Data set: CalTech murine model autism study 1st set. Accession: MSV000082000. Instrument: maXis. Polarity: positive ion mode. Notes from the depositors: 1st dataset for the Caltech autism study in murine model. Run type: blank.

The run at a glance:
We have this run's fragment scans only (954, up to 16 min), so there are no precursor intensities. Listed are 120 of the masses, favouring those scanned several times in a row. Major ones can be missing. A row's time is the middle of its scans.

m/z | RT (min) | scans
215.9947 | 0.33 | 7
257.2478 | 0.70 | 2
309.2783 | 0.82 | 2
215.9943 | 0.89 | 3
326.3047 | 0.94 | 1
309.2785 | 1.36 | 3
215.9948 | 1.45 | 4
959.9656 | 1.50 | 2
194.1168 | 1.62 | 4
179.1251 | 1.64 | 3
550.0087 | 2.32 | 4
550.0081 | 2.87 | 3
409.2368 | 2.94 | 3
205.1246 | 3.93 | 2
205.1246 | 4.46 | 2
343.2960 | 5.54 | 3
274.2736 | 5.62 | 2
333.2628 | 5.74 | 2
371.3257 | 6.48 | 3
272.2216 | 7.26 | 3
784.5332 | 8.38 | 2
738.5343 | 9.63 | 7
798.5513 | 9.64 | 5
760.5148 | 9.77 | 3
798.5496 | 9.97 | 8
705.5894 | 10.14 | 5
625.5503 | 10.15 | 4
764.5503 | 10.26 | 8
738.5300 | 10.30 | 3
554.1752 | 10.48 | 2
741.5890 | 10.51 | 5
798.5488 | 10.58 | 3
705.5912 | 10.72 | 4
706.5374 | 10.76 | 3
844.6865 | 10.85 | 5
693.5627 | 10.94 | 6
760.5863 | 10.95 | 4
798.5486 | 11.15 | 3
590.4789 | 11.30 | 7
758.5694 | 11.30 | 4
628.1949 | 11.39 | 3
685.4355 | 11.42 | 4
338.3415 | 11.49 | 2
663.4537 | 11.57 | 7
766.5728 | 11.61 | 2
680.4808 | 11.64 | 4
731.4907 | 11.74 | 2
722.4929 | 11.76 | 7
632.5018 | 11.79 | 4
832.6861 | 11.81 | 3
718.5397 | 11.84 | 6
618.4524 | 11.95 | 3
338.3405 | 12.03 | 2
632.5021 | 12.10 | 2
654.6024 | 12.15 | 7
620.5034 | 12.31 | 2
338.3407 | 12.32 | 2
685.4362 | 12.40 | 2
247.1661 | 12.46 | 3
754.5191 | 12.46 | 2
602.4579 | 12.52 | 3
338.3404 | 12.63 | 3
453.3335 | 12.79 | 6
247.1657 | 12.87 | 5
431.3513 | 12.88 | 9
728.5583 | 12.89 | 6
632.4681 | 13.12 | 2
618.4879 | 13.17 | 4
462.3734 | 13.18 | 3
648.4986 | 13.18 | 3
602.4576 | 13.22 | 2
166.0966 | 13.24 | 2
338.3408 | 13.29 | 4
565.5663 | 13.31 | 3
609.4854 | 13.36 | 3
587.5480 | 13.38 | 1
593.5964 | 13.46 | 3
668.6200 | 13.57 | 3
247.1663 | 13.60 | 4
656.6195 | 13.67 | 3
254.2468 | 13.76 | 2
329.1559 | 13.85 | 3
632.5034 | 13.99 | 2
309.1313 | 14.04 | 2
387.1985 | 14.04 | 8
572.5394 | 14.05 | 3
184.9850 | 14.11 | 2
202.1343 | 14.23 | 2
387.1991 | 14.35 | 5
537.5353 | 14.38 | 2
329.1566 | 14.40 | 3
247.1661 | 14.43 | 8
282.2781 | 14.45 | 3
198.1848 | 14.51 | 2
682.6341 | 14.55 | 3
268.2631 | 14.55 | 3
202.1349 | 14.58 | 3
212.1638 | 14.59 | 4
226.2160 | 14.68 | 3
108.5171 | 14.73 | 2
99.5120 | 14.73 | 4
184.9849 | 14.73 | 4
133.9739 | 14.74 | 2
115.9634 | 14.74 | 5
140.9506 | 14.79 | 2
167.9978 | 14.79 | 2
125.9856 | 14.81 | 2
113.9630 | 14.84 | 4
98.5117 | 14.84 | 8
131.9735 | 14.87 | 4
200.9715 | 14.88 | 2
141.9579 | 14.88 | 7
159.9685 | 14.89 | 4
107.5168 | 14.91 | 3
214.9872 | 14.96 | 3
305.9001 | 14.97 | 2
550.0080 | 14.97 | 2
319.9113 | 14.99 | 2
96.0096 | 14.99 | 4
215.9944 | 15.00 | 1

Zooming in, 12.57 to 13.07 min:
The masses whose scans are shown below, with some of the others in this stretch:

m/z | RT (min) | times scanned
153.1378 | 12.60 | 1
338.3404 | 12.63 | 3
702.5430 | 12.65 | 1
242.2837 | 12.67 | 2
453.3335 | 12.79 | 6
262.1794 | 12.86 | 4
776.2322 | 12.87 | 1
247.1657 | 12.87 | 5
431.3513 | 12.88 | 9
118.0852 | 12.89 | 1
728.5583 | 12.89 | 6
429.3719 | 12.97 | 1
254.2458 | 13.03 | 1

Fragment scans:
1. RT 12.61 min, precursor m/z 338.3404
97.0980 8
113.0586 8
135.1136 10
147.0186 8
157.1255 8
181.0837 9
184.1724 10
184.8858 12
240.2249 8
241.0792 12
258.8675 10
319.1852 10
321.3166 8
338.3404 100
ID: Tentative composition C22H44NO+. This scan alone may not settle the call.

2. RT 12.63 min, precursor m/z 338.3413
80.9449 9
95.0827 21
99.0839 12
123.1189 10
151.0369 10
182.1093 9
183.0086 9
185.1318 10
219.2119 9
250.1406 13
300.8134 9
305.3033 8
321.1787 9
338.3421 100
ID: Tentative composition C22H44NO+.

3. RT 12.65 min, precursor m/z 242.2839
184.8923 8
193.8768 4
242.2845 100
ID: Ion formula C16H36N+; adduct and structure open. This scan alone may not settle the call.

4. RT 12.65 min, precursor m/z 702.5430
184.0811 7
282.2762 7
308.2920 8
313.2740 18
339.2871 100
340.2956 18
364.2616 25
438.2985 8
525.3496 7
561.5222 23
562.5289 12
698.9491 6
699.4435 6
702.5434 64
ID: C39H77NO7P+; most likely C39H76NO7P as [M+H]+. No structure assigned.
Peaks: 702.5434: C39H77NO7P+ (precursor); 562.5289: C33H73NO3P+; 561.5222: C37H69O3+; 438.2985: C21H45NO6P+; 339.2871: C21H39O3+; 313.2740: C19H37O3+; 308.2920: C20H38NO+; 282.2762: C18H36NO+

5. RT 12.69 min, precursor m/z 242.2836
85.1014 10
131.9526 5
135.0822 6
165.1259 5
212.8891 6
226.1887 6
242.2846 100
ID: Ion formula C16H36N+; adduct and structure open.

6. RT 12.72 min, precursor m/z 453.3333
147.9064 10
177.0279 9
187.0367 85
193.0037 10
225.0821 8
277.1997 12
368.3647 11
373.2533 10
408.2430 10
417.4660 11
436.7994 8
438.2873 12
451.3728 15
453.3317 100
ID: Tentative composition C28H46NaO3+. This ion alone may not settle the call.

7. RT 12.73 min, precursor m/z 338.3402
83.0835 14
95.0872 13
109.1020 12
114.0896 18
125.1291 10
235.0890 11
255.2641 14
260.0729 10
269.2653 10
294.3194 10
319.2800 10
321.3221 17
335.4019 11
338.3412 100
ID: Tentative composition C22H44NO+.

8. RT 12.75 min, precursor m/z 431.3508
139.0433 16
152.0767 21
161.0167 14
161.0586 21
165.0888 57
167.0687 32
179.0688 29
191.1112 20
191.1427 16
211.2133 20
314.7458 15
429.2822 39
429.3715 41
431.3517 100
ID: Tentative composition C28H47O3+. Some main peaks are unassigned, so the spectrum may be mixed.

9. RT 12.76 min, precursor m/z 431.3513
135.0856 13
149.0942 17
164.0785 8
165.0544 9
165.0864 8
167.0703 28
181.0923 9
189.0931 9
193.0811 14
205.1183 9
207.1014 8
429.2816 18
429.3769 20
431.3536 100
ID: Tentative composition C28H47O3+.

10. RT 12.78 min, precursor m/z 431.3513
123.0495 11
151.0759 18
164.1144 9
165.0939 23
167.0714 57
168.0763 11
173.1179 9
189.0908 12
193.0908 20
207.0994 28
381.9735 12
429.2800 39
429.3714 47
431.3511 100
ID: Tentative composition C28H47O3+.

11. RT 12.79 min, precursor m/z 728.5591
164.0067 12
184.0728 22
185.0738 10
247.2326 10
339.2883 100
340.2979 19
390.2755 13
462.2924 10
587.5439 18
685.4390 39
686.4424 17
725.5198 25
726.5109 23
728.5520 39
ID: Ion formula C41H79NO7P+; adduct and structure open.

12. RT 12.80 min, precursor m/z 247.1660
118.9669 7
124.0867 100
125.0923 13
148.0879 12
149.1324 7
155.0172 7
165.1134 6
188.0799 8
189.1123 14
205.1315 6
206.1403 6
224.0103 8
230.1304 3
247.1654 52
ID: Tentative composition C12H19N6+.
Peaks: 247.1654: C12H19N6+ (precursor); 206.1403: C10H16N5+ (C2H3N lost); 189.1123: C10H13N4+ (C2H6N2 lost); 165.1134: C8H13N4+ (C4H6N2 lost); 124.0867: C6H10N3+

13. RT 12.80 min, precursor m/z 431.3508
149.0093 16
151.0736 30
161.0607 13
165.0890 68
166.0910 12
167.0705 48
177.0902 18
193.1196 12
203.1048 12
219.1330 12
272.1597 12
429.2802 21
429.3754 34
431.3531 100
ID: Tentative composition C28H47O3+.

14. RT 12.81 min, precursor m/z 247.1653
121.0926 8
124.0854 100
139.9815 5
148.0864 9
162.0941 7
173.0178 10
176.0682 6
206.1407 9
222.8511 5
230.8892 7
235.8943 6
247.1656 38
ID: Tentative composition C12H19N6+. This scan alone may not settle the call.
Peaks: 247.1656: C12H19N6+ (precursor); 206.1407: C10H16N5+ (C2H3N lost); 148.0864: C8H10N3+ (C4H9N3 lost); 124.0854: C6H10N3+

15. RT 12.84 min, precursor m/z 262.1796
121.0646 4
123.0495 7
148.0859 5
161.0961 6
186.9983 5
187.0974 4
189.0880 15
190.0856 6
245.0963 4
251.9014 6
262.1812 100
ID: Tentative composition C16H24NO2+.

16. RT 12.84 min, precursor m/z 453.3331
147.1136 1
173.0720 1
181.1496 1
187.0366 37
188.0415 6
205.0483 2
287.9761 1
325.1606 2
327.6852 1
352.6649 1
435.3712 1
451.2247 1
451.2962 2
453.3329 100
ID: Tentative composition C28H46NaO3+. This ion alone may not settle the call.
Peaks: 453.3329: C28H46NaO3+ (precursor); 187.0366: C9H8NaO3+

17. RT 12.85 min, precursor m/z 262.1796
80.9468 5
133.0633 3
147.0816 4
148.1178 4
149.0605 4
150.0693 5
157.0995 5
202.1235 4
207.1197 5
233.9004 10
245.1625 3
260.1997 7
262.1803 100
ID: Tentative composition C16H24NO2+.

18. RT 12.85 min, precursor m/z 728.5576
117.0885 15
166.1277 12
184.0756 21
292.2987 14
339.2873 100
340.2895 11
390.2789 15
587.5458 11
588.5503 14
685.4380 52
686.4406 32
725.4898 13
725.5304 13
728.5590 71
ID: Ion formula C41H79NO7P+; adduct and structure open.

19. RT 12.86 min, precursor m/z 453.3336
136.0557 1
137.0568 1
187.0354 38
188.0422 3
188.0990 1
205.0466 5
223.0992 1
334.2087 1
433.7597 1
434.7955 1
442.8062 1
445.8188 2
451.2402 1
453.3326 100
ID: Tentative composition C28H46NaO3+. This ion alone may not settle the call.
Peaks: 453.3326: C28H46NaO3+ (precursor); 187.0354: C9H8NaO3+

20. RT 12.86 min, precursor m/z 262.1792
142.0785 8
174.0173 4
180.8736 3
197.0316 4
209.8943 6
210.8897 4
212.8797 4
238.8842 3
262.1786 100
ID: Tentative composition C16H24NO2+.

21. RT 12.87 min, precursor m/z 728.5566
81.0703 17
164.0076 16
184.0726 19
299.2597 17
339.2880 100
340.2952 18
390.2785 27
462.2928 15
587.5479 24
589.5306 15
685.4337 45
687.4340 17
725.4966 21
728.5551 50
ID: Ion formula C41H79NO7P+; adduct and structure open.
Peaks: 728.5551: C41H79NO7P+ (precursor); 589.5306: C35H74O4P+; 587.5479: C36H76O3P+; 462.2928: C23H45NO6P+; 390.2785: C27H36NO+; 339.2880: C21H39O3+; 299.2597: C21H33N+•; 184.0726: C5H15NO4P+; 81.0703: C6H9+

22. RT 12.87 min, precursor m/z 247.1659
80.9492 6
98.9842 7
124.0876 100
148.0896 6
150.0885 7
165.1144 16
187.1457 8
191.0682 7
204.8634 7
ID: Tentative composition C12H19N6+. This scan alone may not settle the call.
Peaks: 124.0876: C6H10N3+

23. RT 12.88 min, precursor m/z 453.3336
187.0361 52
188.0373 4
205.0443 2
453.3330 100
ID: Tentative composition C28H46NaO3+. This ion alone may not settle the call.
Peaks: 453.3330: C28H46NaO3+ (precursor); 187.0361: C9H8NaO3+

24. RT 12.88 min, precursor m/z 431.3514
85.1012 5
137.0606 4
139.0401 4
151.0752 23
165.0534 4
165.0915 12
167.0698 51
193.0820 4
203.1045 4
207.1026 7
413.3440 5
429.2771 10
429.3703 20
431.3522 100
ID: Ion formula C28H47O3+; adduct and structure open.
Peaks: 431.3522: C28H47O3+ (precursor); 203.1045: C13H15O2+; 167.0698: C9H11O3+; 165.0915: C10H13O2+; 165.0534: C9H9O3+; 151.0752: C9H11O2+; 85.1012: C6H13+

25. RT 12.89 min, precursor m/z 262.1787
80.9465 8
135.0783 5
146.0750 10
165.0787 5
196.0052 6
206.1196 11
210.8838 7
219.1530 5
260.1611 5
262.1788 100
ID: Tentative composition C16H24NO2+. This scan alone may not settle the call.

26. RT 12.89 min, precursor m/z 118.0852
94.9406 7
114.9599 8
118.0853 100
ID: Ion formula C5H12NO2+; adduct and structure open. This scan alone may not settle the call.

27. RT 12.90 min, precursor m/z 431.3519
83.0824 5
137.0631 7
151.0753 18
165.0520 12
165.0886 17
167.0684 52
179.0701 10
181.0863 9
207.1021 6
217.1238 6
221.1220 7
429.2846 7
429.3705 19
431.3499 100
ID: Tentative composition C28H47O3+.

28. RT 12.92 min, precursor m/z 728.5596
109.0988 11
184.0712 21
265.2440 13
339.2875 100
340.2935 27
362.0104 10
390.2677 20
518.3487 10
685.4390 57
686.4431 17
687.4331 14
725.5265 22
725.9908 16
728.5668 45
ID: Tentative composition C41H79NO7P+.

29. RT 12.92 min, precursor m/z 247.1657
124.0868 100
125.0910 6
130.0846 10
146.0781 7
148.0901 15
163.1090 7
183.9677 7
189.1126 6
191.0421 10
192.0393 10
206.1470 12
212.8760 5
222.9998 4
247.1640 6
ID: Tentative composition C12H19N6+. This scan alone may not settle the call.
Peaks: 247.1640: C12H19N6+ (precursor); 189.1126: C10H13N4+ (C2H6N2 lost); 124.0868: C6H10N3+

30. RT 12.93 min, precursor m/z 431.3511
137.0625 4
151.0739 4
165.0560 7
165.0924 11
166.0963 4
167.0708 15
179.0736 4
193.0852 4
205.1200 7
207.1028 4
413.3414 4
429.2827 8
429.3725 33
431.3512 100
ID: Tentative composition C28H47O3+.

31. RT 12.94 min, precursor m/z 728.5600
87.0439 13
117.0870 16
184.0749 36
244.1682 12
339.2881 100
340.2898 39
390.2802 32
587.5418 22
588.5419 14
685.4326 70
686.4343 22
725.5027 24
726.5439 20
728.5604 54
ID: Tentative composition C41H79NO7P+.
Peaks: 728.5604: C41H79NO7P+ (precursor); 588.5419: C35H75NO3P+; 587.5418: C39H71O3+; 390.2802: C27H36NO+; 339.2881: C21H39O3+; 244.1682: C16H22NO+; 184.0749: C12H10NO+; 87.0439: C4H7O2+

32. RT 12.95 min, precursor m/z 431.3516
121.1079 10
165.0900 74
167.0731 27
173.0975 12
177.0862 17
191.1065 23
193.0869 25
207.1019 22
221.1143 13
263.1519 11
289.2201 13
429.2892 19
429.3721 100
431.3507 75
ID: Tentative composition C28H47O3+.

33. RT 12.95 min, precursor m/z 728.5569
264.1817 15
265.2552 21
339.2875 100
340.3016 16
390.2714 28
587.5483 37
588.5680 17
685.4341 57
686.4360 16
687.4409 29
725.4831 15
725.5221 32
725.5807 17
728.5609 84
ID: Tentative composition C41H79NO7P+.

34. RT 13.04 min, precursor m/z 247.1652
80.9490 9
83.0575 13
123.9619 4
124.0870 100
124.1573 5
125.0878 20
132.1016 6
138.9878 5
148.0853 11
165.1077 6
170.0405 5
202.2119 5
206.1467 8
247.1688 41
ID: Tentative composition C12H19N6+. This scan alone may not settle the call.
Peaks: 148.0853: C8H10N3+ (C4H9N3 lost); 124.0870: C6H10N3+

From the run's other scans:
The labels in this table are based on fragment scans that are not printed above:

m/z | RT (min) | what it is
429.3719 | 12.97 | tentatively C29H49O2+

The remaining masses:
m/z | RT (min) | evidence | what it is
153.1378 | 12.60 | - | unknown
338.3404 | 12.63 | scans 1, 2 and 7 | tentatively C22H44NO+
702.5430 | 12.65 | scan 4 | probably C39H76NO7P [M+H]+
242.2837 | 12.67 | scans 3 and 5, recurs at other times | probably C16H36N+ (perhaps background, or a peak's tail)
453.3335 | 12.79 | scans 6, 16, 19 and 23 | tentatively C28H46NaO3+
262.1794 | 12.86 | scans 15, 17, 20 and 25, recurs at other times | tentatively C16H24NO2+ (perhaps background, or a peak's tail)
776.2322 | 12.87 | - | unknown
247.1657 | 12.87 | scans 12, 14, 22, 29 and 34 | tentatively C12H19N6+
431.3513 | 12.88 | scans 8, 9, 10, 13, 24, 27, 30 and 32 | tentatively C28H47O3+ (the spectrum may be mixed)
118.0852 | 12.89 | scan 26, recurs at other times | probably C5H12NO2+ (perhaps background, or a peak's tail)
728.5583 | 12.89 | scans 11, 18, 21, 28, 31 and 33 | probably C41H79NO7P+
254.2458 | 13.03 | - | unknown